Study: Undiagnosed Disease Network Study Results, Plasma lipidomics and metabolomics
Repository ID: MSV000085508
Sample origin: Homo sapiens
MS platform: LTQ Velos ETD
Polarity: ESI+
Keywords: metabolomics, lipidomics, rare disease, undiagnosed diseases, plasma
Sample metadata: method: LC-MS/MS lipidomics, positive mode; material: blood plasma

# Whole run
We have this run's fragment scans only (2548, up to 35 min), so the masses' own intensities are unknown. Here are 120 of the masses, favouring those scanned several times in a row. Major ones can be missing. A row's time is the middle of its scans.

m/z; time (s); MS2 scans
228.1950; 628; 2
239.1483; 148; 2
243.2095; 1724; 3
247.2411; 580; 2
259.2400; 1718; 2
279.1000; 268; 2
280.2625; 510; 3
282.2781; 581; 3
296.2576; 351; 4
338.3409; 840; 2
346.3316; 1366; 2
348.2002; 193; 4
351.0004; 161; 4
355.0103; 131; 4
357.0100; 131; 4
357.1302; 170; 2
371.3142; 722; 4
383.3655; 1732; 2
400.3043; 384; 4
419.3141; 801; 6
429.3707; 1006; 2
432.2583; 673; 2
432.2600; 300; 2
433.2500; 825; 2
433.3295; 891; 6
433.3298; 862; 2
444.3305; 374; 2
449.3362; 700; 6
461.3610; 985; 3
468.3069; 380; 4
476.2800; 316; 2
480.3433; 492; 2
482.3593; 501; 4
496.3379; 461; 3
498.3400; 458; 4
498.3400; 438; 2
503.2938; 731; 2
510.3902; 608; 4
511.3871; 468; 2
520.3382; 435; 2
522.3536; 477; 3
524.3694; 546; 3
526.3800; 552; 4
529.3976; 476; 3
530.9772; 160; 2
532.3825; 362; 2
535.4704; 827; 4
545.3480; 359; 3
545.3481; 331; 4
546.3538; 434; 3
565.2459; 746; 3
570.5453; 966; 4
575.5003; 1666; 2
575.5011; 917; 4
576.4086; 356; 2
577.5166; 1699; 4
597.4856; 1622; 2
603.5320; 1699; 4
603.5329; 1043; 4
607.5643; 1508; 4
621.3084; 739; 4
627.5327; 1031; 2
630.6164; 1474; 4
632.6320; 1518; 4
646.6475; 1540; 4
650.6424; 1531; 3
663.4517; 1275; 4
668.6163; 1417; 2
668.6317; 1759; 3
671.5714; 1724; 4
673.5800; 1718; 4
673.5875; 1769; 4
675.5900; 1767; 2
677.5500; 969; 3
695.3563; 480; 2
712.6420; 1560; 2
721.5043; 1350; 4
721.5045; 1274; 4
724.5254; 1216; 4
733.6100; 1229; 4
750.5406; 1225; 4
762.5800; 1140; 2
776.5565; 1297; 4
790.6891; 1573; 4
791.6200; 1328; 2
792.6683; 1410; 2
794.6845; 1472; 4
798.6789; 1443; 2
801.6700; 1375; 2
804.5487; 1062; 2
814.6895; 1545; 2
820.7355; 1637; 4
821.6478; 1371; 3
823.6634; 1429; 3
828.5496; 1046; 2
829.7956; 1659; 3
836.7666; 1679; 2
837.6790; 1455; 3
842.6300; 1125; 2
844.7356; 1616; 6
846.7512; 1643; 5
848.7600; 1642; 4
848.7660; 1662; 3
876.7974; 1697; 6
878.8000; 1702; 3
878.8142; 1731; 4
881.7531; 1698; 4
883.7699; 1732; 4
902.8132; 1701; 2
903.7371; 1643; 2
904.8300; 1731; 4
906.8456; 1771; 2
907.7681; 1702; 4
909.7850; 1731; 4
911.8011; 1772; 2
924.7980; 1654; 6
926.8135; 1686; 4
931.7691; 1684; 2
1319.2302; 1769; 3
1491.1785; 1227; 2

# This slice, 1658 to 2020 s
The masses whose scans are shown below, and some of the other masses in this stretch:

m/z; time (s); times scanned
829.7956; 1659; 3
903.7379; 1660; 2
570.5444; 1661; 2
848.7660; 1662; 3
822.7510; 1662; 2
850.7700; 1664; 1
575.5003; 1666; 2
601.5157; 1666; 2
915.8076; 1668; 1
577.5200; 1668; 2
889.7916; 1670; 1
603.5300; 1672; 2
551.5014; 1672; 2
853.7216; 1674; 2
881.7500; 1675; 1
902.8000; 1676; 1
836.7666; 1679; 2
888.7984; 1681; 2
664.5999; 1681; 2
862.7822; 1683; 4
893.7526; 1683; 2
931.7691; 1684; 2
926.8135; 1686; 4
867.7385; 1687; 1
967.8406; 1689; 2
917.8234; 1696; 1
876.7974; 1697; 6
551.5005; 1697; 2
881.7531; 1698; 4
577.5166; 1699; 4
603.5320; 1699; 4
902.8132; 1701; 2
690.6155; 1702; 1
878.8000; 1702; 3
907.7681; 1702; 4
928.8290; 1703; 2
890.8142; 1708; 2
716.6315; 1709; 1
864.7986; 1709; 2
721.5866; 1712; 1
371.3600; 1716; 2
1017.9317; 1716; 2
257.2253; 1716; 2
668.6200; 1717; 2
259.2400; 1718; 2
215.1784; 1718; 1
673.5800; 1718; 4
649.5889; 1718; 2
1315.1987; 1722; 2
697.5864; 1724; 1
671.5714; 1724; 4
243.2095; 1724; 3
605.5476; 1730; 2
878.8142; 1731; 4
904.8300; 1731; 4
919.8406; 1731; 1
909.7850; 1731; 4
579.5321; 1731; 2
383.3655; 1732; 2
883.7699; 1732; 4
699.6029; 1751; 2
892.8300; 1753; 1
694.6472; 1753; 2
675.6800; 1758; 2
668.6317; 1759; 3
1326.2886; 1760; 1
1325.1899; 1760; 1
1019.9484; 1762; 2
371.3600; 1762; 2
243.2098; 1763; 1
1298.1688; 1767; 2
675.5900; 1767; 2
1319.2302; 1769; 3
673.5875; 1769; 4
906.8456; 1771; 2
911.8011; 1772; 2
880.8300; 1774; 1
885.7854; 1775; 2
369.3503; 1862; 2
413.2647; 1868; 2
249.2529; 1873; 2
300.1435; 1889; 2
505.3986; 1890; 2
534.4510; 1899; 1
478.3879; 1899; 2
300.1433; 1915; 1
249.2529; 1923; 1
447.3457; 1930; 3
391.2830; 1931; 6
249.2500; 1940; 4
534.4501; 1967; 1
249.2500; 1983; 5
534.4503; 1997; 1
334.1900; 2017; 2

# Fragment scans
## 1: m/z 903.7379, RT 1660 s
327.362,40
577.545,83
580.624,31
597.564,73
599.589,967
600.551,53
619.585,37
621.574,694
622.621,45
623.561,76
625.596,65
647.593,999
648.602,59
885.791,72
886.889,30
Ion formula C57H100NaO6+; adduct and structure open. A better scan would help confirm this.

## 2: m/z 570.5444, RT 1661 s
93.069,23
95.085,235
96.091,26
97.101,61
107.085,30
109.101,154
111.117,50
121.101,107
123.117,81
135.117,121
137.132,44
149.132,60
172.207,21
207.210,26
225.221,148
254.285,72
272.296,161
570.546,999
Best ion formula, uncertain: C35H72NO4+. A better scan would help confirm this.
Peaks:
- 570.546: precursor
- 225.221: C15H29O+
- 207.210: C15H27+
- 149.132: C11H17+
- 137.132: C10H17+
- 135.117: C10H15+
- 123.117: C9H15+
- 121.101: C9H13+
- 111.117: C8H15+
- 109.101: C8H13+
- 107.085: C8H11+
- 97.101: C7H13+
- 95.085: C7H11+
- 93.069: C7H9+

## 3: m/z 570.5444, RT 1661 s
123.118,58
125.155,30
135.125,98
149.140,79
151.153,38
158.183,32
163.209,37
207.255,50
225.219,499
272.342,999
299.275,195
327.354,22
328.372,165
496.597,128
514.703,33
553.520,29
Best ion formula, uncertain: C35H72NO4+. A better scan would help confirm this.

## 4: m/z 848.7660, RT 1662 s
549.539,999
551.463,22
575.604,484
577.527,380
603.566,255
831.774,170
Ion formula C53H102NO6+; adduct and structure open. A better scan would help confirm this.

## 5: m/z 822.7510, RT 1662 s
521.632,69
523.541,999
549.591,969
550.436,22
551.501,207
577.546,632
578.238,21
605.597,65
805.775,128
Best ion formula, uncertain: C51H100NO6+.

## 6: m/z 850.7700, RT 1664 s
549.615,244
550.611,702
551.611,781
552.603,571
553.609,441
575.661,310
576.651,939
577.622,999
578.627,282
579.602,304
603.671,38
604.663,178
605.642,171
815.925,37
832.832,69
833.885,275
Best ion formula, uncertain: C53H102NO6+. What was isolated is the M+2 isotope of that ion.

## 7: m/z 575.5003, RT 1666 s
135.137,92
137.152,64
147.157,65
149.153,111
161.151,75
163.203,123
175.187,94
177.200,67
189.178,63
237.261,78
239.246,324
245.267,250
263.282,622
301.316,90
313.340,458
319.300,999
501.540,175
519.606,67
Best ion formula, uncertain: C37H67O4+. A better scan would help confirm this.

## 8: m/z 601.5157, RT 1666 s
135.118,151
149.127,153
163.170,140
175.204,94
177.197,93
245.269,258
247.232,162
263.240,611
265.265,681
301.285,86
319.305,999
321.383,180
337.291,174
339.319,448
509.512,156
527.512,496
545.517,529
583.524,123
Best ion formula, uncertain: C39H69O4+. A better scan would help confirm this. Much of the strong signal is not assigned to this ion.

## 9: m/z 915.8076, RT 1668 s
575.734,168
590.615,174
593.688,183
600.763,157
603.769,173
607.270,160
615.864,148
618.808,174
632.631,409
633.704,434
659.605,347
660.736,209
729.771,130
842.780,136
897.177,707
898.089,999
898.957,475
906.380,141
Best ion formula, uncertain: C57H107N2O6+. Another ion of the same compound would help confirm this.

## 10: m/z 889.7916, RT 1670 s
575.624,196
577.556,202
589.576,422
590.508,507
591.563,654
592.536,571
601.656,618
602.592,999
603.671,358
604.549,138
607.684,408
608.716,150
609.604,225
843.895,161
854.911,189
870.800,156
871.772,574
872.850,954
Best ion formula, uncertain: C55H105N2O6+. Another ion of the same compound would help confirm this.

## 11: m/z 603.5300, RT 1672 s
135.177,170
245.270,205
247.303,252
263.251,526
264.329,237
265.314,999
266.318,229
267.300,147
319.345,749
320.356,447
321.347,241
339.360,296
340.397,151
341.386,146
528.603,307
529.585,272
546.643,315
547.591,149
Ion formula C39H71O4+; adduct and structure open. A better scan would help confirm this.

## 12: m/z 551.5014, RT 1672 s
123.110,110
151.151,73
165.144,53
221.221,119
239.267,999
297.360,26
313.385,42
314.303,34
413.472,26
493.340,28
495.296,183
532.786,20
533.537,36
Ion formula C35H67O4+; adduct and structure open. A better scan would help confirm this.

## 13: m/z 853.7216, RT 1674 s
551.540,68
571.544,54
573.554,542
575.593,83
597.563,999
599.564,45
Ion formula C53H98NaO6+; adduct and structure open. A better scan would help confirm this.

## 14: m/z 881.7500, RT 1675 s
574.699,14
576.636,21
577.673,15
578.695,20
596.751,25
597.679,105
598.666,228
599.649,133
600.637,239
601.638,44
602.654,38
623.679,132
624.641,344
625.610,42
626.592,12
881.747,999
Best ion formula, uncertain: C55H102NaO6+. A better scan would help confirm this.

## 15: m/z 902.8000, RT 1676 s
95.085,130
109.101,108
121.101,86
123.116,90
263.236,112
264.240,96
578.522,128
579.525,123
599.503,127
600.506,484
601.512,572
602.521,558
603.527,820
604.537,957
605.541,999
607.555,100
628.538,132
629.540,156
Low-mass fragments fit 123.116 C9H15+, 121.101 C9H13+, 109.101 C8H13+, 95.085 C7H11+. Formula: undetermined. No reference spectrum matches.

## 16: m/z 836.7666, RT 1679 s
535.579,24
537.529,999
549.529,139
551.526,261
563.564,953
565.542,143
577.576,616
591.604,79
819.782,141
Best ion formula, uncertain: C52H102NO6+. A better scan would help confirm this.

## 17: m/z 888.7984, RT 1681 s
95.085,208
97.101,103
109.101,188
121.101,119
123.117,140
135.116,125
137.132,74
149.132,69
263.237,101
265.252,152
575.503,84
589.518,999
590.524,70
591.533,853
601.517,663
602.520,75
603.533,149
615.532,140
Level 3: TG 53:3 | C56H102O6 | [M+NH4]+. Sum composition; the individual chains are not resolved.
Peaks:
- 615.532: C40H71O4+
- 603.533: C39H71O4+
- 601.517: C39H69O4+
- 591.533: C38H71O4+
- 589.518: C38H69O4+
- 575.503: C37H67O4+
- 265.252: C18H33O+
- 263.237: C18H31O+
- 149.132: C11H17+
- 137.132: C10H17+
- 135.116: C10H15+
- 123.117: C9H15+
- 121.101: C9H13+
- 109.101: C8H13+
- 97.101: C7H13+
- 95.085: C7H11+

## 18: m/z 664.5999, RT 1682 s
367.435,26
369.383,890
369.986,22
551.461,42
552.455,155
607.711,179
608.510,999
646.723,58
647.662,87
Likely inorganic or metal-containing ion.

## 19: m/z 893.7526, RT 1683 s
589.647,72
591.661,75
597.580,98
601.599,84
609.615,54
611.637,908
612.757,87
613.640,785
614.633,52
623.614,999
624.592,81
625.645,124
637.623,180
Elutes with scan 17, and together they fit one molecule, C56H102O6, as [M+NH4]+ there and [M+Na]+ here. So this ion is probably C56H102NaO6+.

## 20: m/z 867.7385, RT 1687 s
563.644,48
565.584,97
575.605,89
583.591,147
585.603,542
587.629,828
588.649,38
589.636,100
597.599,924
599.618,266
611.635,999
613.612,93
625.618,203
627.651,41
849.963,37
Ion formula C54H100NaO6+; adduct and structure open. A better scan would help confirm this.

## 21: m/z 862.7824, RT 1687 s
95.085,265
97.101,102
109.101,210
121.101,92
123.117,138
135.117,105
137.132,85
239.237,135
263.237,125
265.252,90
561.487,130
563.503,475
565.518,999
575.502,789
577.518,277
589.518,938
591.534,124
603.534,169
triacylglycerol; TG 51:2; C54H100O6; [M+NH4]+.
Peaks:
- 603.534: C39H71O4+
- 591.534: C38H71O4+
- 589.518: C38H69O4+
- 577.518: C37H69O4+
- 575.502: C37H67O4+
- 565.518: C36H69O4+
- 563.503: C36H67O4+
- 561.487: C36H65O4+
- 265.252: C18H33O+
- 263.237: C18H31O+
- 239.237: C16H31O+
- 137.132: C10H17+
- 135.117: C10H15+
- 123.117: C9H15+
- 121.101: C9H13+
- 109.101: C8H13+
- 97.101: C7H13+
- 95.085: C7H11+

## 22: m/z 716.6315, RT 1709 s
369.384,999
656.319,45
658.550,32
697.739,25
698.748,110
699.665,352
Best ion formula, uncertain: C49H82NO2+. A better scan would help confirm this. Much of the strong signal is not assigned to this ion.

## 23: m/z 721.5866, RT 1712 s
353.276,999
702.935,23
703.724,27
Best ion formula, uncertain: C49H78NaO2+. A better scan would help confirm this.

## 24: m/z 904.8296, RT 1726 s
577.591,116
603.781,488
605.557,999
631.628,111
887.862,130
Ion formula C57H110NO6+; adduct and structure open. A better scan would help confirm this.

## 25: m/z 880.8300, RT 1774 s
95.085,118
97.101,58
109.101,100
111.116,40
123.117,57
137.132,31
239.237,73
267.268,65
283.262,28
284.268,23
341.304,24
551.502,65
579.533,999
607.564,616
Lipid: TG 52:0 (C55H106O6, [M+NH4]+). Sum composition; the individual chains are not resolved.
Peaks:
- 607.564: C39H75O4+
- 579.533: C37H71O4+
- 551.502: C35H67O4+
- 267.268: C18H35O+
- 239.237: C16H31O+
- 123.117: C9H15+
- 111.116: C8H15+
- 109.101: C8H13+
- 97.101: C7H13+
- 95.085: C7H11+

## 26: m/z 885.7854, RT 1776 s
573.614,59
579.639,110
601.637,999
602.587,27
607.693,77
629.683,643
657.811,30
Elutes with scan 25, and the two masses fit one molecule, C55H106O6, as [M+NH4]+ there and [M+Na]+ here. That would make the ion C55H106NaO6+.

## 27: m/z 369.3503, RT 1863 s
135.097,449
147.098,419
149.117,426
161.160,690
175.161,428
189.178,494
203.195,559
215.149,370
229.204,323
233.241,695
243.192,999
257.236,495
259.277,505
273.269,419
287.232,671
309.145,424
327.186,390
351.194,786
Ion formula C27H45+; adduct and structure open. A better scan would help confirm this. Much of the strong signal is not assigned to this ion.

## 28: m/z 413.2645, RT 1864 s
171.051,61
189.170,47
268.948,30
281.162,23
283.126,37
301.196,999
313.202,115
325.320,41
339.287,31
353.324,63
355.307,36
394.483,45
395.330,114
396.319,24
Best ion formula, uncertain: C24H38NaO4+. Another ion of the same compound would help confirm this.

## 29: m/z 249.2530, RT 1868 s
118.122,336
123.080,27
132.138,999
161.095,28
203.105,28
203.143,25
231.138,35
Low-mass fragments fit 132.138 C7H18NO+, 118.122 C6H16NO+. Formula: undetermined. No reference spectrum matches.

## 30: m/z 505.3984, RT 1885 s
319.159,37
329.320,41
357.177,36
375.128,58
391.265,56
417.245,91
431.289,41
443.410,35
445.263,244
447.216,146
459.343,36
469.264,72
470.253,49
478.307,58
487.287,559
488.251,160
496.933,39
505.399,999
Best ion formula, uncertain: C30H53N2O4+. A better scan would help confirm this.

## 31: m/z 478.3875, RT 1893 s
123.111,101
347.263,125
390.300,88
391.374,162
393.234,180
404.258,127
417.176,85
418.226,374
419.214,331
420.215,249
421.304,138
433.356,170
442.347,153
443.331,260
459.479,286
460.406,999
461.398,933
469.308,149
Best ion formula, uncertain: C29H52NO4+. Much of the strong signal is not assigned to this ion.

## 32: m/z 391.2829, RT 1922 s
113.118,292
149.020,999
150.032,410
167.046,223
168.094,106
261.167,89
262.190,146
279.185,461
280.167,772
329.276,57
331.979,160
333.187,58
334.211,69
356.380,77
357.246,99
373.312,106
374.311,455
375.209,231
Best ion formula, uncertain: C24H39O4+. Much of the strong signal is not assigned to this ion.

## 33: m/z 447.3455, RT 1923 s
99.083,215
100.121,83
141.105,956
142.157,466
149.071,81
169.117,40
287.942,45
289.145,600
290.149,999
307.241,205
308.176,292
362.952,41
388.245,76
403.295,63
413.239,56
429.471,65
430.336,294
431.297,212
Best ion formula, uncertain: C28H47O4+. A better scan would help confirm this. Much of the strong signal is not assigned to this ion.

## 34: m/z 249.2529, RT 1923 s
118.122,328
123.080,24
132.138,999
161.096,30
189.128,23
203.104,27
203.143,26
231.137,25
Low-mass fragments fit 132.138 C7H18NO+, 118.122 C6H16NO+. Formula: undetermined. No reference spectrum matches.

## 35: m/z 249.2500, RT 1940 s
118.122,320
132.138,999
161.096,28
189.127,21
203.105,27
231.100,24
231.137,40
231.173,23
Formula: undetermined. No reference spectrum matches.

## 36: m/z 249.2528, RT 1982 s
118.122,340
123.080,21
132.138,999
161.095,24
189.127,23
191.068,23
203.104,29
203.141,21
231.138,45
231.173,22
Low-mass fragments fit 132.138 C7H18NO+, 118.122 C6H16NO+. Formula: undetermined. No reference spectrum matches.

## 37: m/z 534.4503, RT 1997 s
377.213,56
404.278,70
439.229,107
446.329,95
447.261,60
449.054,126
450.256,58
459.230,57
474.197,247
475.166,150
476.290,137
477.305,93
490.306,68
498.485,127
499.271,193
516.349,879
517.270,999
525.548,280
Best ion formula, uncertain: C33H60NO4+. A better scan would help confirm this. Much of the strong signal is not assigned to this ion.

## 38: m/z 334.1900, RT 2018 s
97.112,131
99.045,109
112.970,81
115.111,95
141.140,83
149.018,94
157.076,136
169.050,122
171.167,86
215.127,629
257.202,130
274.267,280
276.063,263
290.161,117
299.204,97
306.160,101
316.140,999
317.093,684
Mass differences fit C2H4 to 306.160. Low-mass fragments fit 157.076 C10H9N2+, 115.111 C7H15O+. Formula: undetermined. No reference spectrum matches.

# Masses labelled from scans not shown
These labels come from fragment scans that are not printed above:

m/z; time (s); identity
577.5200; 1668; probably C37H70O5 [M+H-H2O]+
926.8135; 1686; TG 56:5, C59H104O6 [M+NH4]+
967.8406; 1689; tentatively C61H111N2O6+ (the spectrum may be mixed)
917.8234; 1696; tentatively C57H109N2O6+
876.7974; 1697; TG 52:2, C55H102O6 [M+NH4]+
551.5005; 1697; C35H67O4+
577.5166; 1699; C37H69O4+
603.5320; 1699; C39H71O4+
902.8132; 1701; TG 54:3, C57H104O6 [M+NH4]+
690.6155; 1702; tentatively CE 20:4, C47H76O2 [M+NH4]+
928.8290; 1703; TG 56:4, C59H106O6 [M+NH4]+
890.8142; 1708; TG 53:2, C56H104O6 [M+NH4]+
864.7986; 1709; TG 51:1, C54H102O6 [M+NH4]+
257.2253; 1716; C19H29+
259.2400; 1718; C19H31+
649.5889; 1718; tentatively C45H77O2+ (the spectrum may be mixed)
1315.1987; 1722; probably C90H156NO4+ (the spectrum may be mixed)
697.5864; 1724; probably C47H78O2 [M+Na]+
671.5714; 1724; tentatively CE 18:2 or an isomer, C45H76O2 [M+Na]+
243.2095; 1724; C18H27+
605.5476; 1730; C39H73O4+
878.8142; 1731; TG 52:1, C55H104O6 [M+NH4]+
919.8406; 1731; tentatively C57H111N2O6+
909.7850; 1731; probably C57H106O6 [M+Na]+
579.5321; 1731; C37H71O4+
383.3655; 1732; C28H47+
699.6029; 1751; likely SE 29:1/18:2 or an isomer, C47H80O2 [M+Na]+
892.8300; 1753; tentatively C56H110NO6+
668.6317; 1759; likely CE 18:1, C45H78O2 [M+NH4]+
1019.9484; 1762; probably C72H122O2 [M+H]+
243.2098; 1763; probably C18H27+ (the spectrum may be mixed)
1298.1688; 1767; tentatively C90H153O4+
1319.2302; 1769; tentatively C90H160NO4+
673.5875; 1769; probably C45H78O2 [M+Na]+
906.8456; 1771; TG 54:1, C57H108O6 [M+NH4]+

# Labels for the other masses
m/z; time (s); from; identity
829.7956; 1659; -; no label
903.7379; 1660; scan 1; probably C57H100NaO6+
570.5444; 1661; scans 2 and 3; tentatively C35H72NO4+
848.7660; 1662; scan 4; probably C53H102NO6+
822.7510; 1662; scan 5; tentatively C51H100NO6+
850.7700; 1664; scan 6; perhaps an isotope peak of C53H102NO6+
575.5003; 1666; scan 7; tentatively C37H67O4+
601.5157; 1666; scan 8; tentatively C39H69O4+ (the spectrum may be mixed)
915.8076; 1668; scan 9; tentatively C57H107N2O6+
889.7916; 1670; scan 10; tentatively C55H105N2O6+
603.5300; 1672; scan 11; probably C39H71O4+
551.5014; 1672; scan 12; probably C35H67O4+
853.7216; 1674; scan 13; probably C53H98NaO6+
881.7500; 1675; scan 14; tentatively C55H102NaO6+
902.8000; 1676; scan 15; no label
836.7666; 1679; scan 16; tentatively C52H102NO6+
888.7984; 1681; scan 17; TG 53:3, C56H102O6 [M+NH4]+
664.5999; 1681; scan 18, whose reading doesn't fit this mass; no label
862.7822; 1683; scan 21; TG 51:2, C54H100O6 [M+NH4]+
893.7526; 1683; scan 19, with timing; probably [M+Na]+ of the molecule that gives 888.7984 (TG 53:3)
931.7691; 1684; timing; probably [M+Na]+ of the molecule that gives 926.8135 (TG 56:5)
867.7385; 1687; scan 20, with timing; probably [M+Na]+ of the molecule that gives 862.7822 (TG 51:2)
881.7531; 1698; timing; probably [M+Na]+ of the molecule that gives 876.7974 (TG 52:2)
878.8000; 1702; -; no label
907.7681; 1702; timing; probably [M+Na]+ of the molecule that gives 902.8132 (TG 54:3)
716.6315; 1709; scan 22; tentatively C49H82NO2+ (the spectrum may be mixed)
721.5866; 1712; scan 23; tentatively C49H78NaO2+
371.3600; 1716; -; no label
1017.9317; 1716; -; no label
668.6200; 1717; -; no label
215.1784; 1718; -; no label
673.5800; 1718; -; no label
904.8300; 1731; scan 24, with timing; probably [M+NH4]+ of the molecule that gives 909.7850 (C57H106O6)
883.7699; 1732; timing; probably [M+Na]+ of the molecule that gives 878.8142 (TG 52:1)
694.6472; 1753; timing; probably [M+NH4]+ of the molecule that gives 699.6029 (likely SE 29:1/18:2 or an isomer)
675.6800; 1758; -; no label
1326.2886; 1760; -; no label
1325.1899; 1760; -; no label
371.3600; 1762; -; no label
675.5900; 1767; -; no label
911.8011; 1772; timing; probably [M+Na]+ of the molecule that gives 906.8456 (TG 54:1)
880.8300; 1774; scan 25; TG 52:0, C55H106O6 [M+NH4]+
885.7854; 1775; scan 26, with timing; probably [M+Na]+ of the molecule that gives 880.8300 (TG 52:0)
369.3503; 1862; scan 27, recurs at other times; probably C27H45+ (the spectrum may be mixed) (perhaps background, or a peak's tail)
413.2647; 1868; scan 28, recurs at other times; tentatively C24H38NaO4+ (perhaps background, or a peak's tail)
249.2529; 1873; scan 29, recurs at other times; no label (perhaps background, or a peak's tail)
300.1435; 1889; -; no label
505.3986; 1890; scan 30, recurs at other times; tentatively C30H53N2O4+ (perhaps background, or a peak's tail)
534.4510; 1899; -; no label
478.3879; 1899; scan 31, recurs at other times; tentatively C29H52NO4+ (the spectrum may be mixed) (perhaps background, or a peak's tail)
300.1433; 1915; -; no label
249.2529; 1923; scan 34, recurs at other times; no label (perhaps background, or a peak's tail)
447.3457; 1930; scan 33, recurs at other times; tentatively C28H47O4+ (the spectrum may be mixed) (perhaps background, or a peak's tail)
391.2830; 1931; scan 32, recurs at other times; tentatively C24H39O4+ (the spectrum may be mixed) (perhaps background, or a peak's tail)
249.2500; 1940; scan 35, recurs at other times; no label (perhaps background, or a peak's tail)
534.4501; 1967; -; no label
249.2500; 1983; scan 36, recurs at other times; no label (perhaps background, or a peak's tail)
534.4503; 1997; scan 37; tentatively C33H60NO4+ (the spectrum may be mixed)
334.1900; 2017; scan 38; no label

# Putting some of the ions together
- At 1681 s, 2 masses probably come from one molecule, TG 53:3 (C56H102O6): 888.7984 [M+NH4]+ and 893.7526 [M+Na]+.
- At 1683 s, 2 masses probably come from one molecule, TG 51:2 (C54H100O6): 862.7822 [M+NH4]+ and 867.7385 [M+Na]+.
- At 1686 s, 2 masses probably come from one molecule, TG 56:5 (C59H104O6): 926.8135 [M+NH4]+ and 931.7691 [M+Na]+.
- At 1697 s, 2 masses probably come from one molecule, TG 52:2 (C55H102O6): 876.7974 [M+NH4]+ and 881.7531 [M+Na]+.
- At 1701 s, 2 masses probably come from one molecule, TG 54:3 (C57H104O6): 902.8132 [M+NH4]+ and 907.7681 [M+Na]+.
- At 1731 s, 2 masses probably come from one molecule, TG 52:1 (C55H104O6): 878.8142 [M+NH4]+ and 883.7699 [M+Na]+.
- At 1731 s, 2 masses probably come from one molecule, C57H106O6: 909.7850 [M+Na]+ and 904.8300 [M+NH4]+.
- At 1751 s, 2 masses probably come from one molecule, likely SE 29:1/18:2 or an isomer (C47H80O2): 699.6029 [M+Na]+ and 694.6472 [M+NH4]+.
- At 1771 s, 2 masses probably come from one molecule, TG 54:1 (C57H108O6): 906.8456 [M+NH4]+ and 911.8011 [M+Na]+.
- At 1774 s, 2 masses probably come from one molecule, TG 52:0 (C55H106O6): 880.8300 [M+NH4]+ and 885.7854 [M+Na]+.